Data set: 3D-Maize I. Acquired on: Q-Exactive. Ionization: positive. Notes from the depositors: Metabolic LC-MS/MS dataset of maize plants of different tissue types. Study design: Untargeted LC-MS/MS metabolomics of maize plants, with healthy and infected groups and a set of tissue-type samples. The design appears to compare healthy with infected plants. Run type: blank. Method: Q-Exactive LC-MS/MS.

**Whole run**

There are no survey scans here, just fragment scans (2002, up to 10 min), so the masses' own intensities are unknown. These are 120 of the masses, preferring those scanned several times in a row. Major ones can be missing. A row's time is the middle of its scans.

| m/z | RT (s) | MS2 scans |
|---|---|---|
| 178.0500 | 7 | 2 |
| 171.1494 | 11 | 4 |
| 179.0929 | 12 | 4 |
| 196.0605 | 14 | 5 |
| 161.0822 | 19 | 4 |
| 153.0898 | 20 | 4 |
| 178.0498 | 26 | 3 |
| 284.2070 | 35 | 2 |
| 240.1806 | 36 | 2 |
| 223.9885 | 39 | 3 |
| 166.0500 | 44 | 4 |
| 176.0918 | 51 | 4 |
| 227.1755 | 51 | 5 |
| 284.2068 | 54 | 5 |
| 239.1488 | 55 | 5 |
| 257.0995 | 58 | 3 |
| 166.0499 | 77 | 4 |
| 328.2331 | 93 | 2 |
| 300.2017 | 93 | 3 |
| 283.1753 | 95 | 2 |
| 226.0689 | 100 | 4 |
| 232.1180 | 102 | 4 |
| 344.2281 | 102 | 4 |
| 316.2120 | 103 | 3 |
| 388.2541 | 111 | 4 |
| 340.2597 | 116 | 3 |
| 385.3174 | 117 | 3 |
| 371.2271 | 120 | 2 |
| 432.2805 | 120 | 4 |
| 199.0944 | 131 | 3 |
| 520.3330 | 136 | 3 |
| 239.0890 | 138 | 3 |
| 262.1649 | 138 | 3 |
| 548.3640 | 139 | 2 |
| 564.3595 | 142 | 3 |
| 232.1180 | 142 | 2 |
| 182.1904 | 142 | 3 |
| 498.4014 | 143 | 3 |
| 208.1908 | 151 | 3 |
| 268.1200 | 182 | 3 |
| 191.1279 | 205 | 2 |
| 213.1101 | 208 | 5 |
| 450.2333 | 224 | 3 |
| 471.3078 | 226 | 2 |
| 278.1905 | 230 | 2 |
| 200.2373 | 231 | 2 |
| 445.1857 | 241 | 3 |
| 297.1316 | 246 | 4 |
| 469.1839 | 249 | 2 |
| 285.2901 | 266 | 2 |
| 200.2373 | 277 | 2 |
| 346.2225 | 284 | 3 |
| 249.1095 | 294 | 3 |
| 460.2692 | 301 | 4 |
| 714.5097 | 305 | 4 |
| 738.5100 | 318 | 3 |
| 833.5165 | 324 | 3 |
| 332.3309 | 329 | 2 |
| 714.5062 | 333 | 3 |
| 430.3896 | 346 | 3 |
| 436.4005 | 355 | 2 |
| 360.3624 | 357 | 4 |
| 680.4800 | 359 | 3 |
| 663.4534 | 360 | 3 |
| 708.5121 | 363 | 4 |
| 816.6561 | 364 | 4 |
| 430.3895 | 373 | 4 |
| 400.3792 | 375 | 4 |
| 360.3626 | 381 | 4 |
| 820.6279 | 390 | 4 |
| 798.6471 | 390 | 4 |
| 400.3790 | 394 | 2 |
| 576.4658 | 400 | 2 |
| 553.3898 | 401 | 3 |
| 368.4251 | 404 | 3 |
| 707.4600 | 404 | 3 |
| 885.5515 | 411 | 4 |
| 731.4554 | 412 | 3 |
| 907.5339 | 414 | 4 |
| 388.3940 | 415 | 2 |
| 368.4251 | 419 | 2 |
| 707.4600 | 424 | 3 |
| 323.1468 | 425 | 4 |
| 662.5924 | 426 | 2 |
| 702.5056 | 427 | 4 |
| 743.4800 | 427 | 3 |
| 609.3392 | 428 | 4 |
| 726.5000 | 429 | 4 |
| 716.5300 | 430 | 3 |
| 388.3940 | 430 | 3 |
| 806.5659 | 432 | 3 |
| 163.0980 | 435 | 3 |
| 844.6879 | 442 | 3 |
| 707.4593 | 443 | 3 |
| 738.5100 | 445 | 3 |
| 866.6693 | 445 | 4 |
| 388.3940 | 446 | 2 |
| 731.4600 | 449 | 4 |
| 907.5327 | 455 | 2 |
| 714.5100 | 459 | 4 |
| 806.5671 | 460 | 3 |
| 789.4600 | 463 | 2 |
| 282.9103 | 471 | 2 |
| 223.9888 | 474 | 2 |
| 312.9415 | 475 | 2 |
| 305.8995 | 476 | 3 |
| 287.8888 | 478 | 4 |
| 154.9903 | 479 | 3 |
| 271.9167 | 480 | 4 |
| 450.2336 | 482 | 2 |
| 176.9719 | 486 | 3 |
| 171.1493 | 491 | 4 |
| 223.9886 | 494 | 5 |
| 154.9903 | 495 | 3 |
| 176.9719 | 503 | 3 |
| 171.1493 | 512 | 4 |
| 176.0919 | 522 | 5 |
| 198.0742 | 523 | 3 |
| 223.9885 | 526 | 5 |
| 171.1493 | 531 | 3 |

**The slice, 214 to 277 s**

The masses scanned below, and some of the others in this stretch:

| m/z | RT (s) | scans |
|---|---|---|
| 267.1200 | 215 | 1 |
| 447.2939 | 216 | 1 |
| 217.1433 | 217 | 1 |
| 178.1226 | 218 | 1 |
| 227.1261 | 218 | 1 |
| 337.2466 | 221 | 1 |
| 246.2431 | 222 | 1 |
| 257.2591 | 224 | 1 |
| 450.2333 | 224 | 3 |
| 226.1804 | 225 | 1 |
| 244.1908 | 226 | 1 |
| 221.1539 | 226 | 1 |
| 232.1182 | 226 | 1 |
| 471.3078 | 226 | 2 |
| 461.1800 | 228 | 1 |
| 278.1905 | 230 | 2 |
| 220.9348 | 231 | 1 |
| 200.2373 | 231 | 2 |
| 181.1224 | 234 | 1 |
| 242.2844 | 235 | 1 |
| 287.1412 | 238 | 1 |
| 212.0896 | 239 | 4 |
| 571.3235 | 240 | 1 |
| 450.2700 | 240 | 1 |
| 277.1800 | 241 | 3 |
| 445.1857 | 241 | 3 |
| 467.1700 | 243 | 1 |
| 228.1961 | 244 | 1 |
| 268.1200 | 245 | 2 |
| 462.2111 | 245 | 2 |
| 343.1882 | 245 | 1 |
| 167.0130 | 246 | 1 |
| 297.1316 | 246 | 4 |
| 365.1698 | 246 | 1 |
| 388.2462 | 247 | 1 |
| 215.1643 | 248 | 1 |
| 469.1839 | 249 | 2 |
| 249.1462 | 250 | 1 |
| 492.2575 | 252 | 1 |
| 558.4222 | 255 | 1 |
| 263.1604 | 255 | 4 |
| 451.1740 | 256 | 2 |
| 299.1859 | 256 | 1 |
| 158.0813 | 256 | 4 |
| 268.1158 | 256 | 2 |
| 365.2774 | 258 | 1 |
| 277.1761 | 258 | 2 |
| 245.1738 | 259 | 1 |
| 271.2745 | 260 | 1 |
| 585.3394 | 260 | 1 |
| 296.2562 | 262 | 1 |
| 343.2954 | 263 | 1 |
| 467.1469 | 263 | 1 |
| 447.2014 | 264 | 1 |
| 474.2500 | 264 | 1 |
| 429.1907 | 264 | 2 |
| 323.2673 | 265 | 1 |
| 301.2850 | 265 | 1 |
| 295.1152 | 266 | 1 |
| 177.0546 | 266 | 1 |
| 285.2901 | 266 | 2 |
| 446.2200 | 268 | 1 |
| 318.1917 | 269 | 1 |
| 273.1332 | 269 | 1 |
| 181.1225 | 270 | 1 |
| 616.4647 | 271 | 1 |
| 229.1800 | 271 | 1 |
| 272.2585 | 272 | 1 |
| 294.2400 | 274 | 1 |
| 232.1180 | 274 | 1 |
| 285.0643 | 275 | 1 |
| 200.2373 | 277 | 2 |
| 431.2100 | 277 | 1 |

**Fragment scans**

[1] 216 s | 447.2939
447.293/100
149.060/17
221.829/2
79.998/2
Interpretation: [M+Na]+ of C21H44O8; best candidate, uncertain: PPG (7), CC(O)COC(C)COC(C)COC(C)COC(C)COC(C)COC(C)CO. Another ion of the same compound would help confirm this.
Peak assignments: 149.060 C9H9O2+; 447.293 C21H44NaO8+ (precursor)

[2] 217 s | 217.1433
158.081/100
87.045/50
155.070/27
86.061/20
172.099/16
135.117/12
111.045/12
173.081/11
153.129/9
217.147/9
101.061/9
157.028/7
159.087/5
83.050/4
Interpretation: Ion formula probably C11H21O4+. This spectrum alone may not be enough to confirm it. Much of the strong signal is not assigned to this ion.

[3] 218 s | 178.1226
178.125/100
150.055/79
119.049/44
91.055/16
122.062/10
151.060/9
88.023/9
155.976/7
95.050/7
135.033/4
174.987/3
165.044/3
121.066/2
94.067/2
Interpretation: Mass differences fit C3H9N to 119.049. By mass alone: 91.055 C7H7+. Possible markers: 91.055 (benzyl or tropylium).

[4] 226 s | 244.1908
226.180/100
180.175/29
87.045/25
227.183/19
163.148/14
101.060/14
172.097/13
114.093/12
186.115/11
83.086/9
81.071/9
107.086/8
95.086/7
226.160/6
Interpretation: The ion is C13H26NO3+. This scan alone may not settle the call.

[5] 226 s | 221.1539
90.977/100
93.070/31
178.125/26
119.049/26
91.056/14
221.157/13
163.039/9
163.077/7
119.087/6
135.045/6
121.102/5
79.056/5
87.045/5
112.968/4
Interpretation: Ion formula probably C14H21O2+. This spectrum alone may not be enough to confirm it. Much of the strong signal is not assigned to this ion.

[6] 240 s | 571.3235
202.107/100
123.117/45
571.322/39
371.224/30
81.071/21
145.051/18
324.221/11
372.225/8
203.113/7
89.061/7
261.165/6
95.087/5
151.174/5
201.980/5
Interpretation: By mass alone: 123.117 C9H15+, 95.087 C7H11+.

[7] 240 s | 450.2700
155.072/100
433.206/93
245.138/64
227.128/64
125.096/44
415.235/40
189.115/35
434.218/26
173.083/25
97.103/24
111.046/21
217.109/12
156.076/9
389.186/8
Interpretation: Mass differences fit H2O + NH3 to 415.235.

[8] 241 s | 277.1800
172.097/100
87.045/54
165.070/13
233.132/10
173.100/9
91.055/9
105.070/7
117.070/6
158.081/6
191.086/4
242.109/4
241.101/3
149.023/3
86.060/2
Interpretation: Ion formula probably C17H25O3+. This spectrum alone may not be enough to confirm it. Much of the strong signal is not assigned to this ion.

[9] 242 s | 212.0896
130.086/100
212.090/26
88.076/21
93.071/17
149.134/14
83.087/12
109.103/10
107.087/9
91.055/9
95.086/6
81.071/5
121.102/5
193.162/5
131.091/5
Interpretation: Likely formula C8H15NO4 ([M+Na]+, ion C8H15NNaO4+). Likely class: Carboxylic acids and derivatives.
Chance of each structure for C8H15NO4 [M+Na]+: CC(=O)OCCN(CCO)C(C)=O (in silico) 15%; not listed 85%
Peak assignments: 81.071 C6H9+; 88.076 C4H10NO+; 91.055 C7H7+; 93.071 C7H9+; 95.086 C7H11+; 107.087 C8H11+; 109.103 C8H13+; 130.086 C6H12NO2+ (C2H3NaO2 lost); 212.090 C8H15NNaO4+ (precursor)

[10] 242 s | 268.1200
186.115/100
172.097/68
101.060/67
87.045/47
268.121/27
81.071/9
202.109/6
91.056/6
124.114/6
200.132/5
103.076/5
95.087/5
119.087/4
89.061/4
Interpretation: Ion formula probably C13H18NO5+.

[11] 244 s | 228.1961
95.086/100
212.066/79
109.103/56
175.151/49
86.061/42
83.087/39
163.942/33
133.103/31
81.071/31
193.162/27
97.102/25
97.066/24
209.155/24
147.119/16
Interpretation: [M+H]+ of C13H25NO2, probably 1-(heptan-2-ylamino)cyclopentane-1-carboxylic acid, CCCCCC(C)NC1(C(=O)O)CCCC1.

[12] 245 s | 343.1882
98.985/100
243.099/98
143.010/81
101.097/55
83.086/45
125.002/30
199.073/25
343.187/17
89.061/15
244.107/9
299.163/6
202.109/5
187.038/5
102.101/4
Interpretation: [M+H]+ of C14H31O7P; best candidate, uncertain: bis(2-butoxyethyl) 2-hydroxyethyl phosphate, CCCCOCCOP(=O)(OCCO)OCCOCCCC. Likely class: Organic phosphoric acids and derivatives.
Chance of each structure for C14H31O7P [M+H]+: bis(2-butoxyethyl) 2-hydroxyethyl phosphate, CCCCOCCOP(=O)(OCCO)OCCOCCCC 63%; CCCCOCCOCCOP(=O)(O)OCCOCCCC (in silico) 5%; not listed 32%
Peak assignments: 83.086 C6H11+; 89.061 C4H9O2+; 98.985 H4O4P+; 101.097 C6H13O+; 143.010 C2H8O5P+; 187.038 C4H12O6P+; 199.073 C6H16O5P+; 299.163 C12H28O6P+ (C2H4O lost); 343.187 C14H32O7P+ (precursor)

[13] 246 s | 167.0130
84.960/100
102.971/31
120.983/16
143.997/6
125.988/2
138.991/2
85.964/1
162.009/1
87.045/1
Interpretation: Reads as inorganic or metal-containing ion.

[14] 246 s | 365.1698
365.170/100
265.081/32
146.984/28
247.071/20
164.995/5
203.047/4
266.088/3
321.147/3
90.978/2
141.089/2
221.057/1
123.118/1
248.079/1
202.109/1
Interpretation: Appears at about the same time as scan 12, and the two masses fit one molecule, C14H31O7P, as [M+H]+ there and [M+Na]+ here. So this ion is probably C14H31NaO7P+.

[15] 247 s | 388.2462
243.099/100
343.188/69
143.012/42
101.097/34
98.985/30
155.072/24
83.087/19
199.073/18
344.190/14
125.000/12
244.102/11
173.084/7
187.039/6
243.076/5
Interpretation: By mass alone: 101.097 C6H13O+.

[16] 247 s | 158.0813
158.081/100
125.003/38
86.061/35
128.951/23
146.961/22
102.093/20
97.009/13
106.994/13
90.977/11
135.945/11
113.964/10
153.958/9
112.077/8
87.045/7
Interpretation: The ion is C7H12NO3+. Another ion of the same compound would help confirm this.

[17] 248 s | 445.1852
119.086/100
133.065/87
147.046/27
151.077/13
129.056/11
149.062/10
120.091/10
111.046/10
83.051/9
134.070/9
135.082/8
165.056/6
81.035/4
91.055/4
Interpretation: Likely formula C24H28O8 ([M+H]+, ion C24H29O8+). This scan alone may not settle the call.
Peak assignments: 81.035 C5H5O+; 111.046 C6H7O2+; 119.086 C9H11+; 129.056 C6H9O3+; 133.065 C9H9O+; 165.056 C9H9O3+

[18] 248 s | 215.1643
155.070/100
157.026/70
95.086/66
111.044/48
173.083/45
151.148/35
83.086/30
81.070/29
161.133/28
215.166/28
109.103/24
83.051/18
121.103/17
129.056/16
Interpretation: Ion formula probably C12H23O3+. This spectrum alone may not be enough to confirm it.
Peak assignments: 81.070 C6H9+; 83.051 C5H7O+; 83.086 C6H11+; 95.086 C7H11+; 109.103 C8H13+; 111.044 C6H7O2+; 121.103 C9H13+; 129.056 C6H9O3+ (C6H14 lost); 151.148 C11H19+ (CH2O2 + H2O lost); 161.133 C12H17+ (3 H2O lost); 215.166 C12H23O3+ (precursor)

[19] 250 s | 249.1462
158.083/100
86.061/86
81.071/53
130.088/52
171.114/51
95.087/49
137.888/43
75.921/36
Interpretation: The ion is C13H22NaO3+. Another ion of the same compound would help confirm this.

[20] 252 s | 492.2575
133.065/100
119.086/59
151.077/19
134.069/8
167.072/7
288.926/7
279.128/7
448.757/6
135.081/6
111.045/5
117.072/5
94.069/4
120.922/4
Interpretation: By mass alone: 167.072 C9H11O3+, 135.081 C9H11O+, 119.086 C9H11+, 111.045 C6H7O2+.

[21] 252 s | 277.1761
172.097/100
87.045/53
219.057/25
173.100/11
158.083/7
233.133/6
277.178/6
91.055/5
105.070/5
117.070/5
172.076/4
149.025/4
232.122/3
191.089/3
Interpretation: Ion formula probably C15H26NaO3+. Another ion of the same compound would help confirm this. Much of the strong signal is not assigned to this ion.

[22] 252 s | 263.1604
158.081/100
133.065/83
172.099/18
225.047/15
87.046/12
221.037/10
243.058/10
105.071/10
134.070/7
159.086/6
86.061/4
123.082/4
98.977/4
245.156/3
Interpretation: Ion formula probably C11H23N2O5+. This scan alone may not settle the call.
Peak assignments: 87.046 C4H7O2+; 105.071 C8H9+; 133.065 C9H9O+; 158.081 C7H12NO3+

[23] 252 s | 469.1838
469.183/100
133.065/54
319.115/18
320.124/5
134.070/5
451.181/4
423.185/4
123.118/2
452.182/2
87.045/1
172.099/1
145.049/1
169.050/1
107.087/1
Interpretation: Ion formula probably C24H30NaO8+.
Peak assignments: 133.065 C9H9O+; 469.183 C24H30NaO8+ (precursor)

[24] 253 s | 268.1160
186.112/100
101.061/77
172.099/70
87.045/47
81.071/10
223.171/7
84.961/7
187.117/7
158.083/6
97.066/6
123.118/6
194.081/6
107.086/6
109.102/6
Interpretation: Ion formula probably C11H19NNaO5+. Another ion of the same compound would help confirm this.
Peak assignments: 81.071 C6H9+; 87.045 C4H7O2+; 97.066 C6H9O+; 107.086 C8H11+; 109.102 C8H13+; 123.118 C9H15+; 186.112 C9H16NO3+ (C2H3NaO2 lost); 194.081 C10H12NO3+

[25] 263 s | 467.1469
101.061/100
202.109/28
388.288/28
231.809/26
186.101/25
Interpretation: Ion formula probably C24H28KO7+. Another ion of the same compound would help confirm this.

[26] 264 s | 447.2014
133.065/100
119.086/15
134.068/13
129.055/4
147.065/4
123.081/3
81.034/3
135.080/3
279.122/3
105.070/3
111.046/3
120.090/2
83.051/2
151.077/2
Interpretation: Likely formula C24H30O8 ([M+H]+, ion C24H31O8+). Likely class: Benzene and substituted derivatives.
Peak assignments: 119.086 C9H11+; 133.065 C9H9O+

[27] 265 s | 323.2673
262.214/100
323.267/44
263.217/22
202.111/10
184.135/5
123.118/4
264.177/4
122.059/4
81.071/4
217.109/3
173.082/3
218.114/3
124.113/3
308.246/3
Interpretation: The ion is C17H36N2NaO2+. Another ion of the same compound would help confirm this.

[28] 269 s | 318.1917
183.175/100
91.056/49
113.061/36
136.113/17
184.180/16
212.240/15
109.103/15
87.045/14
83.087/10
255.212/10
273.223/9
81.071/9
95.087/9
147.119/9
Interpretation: Likely formula C15H24O6 ([M+NH4]+, ion C15H28NO6+). This scan alone may not settle the call.
Chance of each structure for C15H24O6 [M+NH4]+: 2-[2-(2-prop-2-enoyloxypropoxy)propoxy]propyl prop-2-enoate, C=CC(=O)OCC(C)OCC(C)OCC(C)OC(=O)C=C 8%; C=C(C)C(=O)OCCOCCCOCCOC(=O)C(=C)C 4%; not listed 88%
Peak assignments: 81.071 C6H9+; 83.087 C6H11+; 87.045 C4H7O2+; 109.103 C8H13+; 183.175 C12H23O+

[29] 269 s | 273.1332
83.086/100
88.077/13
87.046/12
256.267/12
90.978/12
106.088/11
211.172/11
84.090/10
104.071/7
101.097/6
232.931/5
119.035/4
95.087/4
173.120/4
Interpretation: Ion formula probably C13H21O6+. Another ion of the same compound would help confirm this.
Peak assignments: 83.086 C6H11+; 101.097 C6H13O+; 119.035 C4H7O4+

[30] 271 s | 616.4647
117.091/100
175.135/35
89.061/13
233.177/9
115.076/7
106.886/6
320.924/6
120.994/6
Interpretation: [M+NH4]+ of C30H62O11; probably PPG (10), CC(O)COC(C)COC(C)COC(C)COC(C)COC(C)COC(C)COC(C)COC(C)COC(C)CO or a near isomer. Likely class: Organooxygen compounds. This scan alone may not settle the call.
Chance of each structure for C30H62O11 [M+NH4]+: PPG (10), CC(O)COC(C)COC(C)COC(C)COC(C)COC(C)COC(C)COC(C)COC(C)COC(C)CO 39%; CC(O)COC(C)COC(C)COC(C)COC(C)COCC(C)OCC(C)OCC(C)OCC(C)OCC(C)O 8%; not listed 53%
Peak assignments: 89.061 C4H9O2+; 115.076 C6H11O2+; 117.091 C6H13O2+; 233.177 C12H25O4+

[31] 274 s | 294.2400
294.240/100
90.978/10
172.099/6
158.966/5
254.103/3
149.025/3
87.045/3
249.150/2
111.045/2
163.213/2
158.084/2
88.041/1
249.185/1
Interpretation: The ion is C16H33NNaO2+. Another ion of the same compound would help confirm this.

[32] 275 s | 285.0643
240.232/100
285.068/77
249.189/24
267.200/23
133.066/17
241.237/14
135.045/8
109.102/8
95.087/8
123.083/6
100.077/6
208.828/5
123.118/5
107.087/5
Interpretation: By mass alone: 109.102 C8H13+, 100.077 C5H10NO+, 95.087 C7H11+.

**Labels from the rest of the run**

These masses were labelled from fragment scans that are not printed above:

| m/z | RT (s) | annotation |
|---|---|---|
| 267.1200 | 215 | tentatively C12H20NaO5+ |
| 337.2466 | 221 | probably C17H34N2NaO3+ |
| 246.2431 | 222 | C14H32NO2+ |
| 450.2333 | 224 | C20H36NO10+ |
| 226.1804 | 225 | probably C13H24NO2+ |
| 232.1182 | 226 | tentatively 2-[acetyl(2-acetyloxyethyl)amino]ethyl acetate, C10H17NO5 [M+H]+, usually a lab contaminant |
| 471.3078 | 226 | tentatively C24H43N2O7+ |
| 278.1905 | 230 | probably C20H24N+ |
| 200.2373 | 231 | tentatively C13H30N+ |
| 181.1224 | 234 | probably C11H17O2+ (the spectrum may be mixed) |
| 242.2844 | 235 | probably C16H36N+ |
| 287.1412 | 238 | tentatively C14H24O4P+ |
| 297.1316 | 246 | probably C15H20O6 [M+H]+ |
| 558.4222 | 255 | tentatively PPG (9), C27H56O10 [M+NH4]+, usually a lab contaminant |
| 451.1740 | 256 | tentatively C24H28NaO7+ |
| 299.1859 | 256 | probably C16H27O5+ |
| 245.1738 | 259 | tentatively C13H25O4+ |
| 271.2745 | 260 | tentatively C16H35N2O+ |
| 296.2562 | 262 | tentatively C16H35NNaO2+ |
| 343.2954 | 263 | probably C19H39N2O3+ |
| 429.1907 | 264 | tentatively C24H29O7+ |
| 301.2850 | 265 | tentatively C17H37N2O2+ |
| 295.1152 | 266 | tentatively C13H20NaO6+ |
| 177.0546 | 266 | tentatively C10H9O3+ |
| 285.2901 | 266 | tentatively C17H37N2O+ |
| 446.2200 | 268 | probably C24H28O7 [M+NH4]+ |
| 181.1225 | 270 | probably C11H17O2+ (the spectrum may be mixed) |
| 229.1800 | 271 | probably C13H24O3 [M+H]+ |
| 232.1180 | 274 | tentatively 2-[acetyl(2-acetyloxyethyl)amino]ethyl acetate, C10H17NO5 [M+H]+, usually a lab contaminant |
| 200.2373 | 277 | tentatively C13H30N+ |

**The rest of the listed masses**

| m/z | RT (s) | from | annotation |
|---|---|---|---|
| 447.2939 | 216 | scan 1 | tentatively PPG (7), C21H44O8 [M+Na]+, usually a lab contaminant |
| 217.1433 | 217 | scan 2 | tentatively C11H21O4+ (the spectrum may be mixed) |
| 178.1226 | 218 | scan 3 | no label |
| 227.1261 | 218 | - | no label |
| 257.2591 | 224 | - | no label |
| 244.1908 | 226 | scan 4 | probably C13H26NO3+ |
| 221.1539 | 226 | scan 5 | tentatively C14H21O2+ (the spectrum may be mixed) |
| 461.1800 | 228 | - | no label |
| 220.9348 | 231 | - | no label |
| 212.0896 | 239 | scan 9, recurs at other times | probably C8H15NO4 [M+Na]+ (perhaps background, or a peak's tail) |
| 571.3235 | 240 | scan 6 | no label |
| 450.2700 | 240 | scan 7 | no label |
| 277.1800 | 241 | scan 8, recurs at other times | tentatively C17H25O3+ (the spectrum may be mixed) (perhaps background, or a peak's tail) |
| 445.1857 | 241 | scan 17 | probably C24H28O8 [M+H]+ |
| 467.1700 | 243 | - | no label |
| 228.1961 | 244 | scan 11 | likely 1-(heptan-2-ylamino)cyclopentane-1-carboxylic acid, C13H25NO2 [M+H]+ |
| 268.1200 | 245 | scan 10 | tentatively C13H18NO5+ |
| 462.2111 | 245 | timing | probably [M+NH4]+ of the molecule that gives 445.1857 (C24H28O8) |
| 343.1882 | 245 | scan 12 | tentatively bis(2-butoxyethyl) 2-hydroxyethyl phosphate, C14H31O7P [M+H]+, usually a lab contaminant |
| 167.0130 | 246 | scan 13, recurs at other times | probably an inorganic or metal-containing ion (perhaps background, or a peak's tail) |
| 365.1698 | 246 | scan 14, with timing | probably [M+Na]+ of the molecule that gives 343.1882 (tentatively bis(2-butoxyethyl) 2-hydroxyethyl phosphate), usually a lab contaminant |
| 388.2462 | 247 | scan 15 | no label |
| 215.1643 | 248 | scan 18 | tentatively C12H23O3+ |
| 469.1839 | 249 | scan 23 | tentatively C24H30NaO8+ |
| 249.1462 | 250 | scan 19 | probably C13H22NaO3+ |
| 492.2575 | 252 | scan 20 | no label |
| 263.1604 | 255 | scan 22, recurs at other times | tentatively C11H23N2O5+ (perhaps background, or a peak's tail) |
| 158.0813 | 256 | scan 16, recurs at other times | probably C7H12NO3+ (perhaps background, or a peak's tail) |
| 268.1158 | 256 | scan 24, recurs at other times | tentatively C11H19NNaO5+ (perhaps background, or a peak's tail) |
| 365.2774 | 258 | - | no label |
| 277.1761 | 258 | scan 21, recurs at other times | tentatively C15H26NaO3+ (the spectrum may be mixed) (perhaps background, or a peak's tail) |
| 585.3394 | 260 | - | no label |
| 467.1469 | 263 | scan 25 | tentatively C24H28KO7+ |
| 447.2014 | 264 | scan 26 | probably C24H30O8 [M+H]+ |
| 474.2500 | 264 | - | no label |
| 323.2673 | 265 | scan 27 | probably C17H36N2NaO2+ |
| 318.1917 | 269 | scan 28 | probably C15H24O6 [M+NH4]+ |
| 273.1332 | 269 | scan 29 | tentatively C13H21O6+ |
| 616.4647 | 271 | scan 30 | likely PPG (10) or an isomer, C30H62O11 [M+NH4]+, usually a lab contaminant |
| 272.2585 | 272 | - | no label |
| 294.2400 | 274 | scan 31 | probably C16H33NNaO2+ |
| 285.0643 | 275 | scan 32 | no label |
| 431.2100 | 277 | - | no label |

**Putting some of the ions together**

- At 241 s, 2 masses probably come from one molecule, C24H28O8: 445.1857 [M+H]+ and 462.2111 [M+NH4]+.
- At 245 s, 2 masses probably come from one molecule, tentatively bis(2-butoxyethyl) 2-hydroxyethyl phosphate (C14H31O7P), usually a lab contaminant: 343.1882 [M+H]+ and 365.1698 [M+Na]+.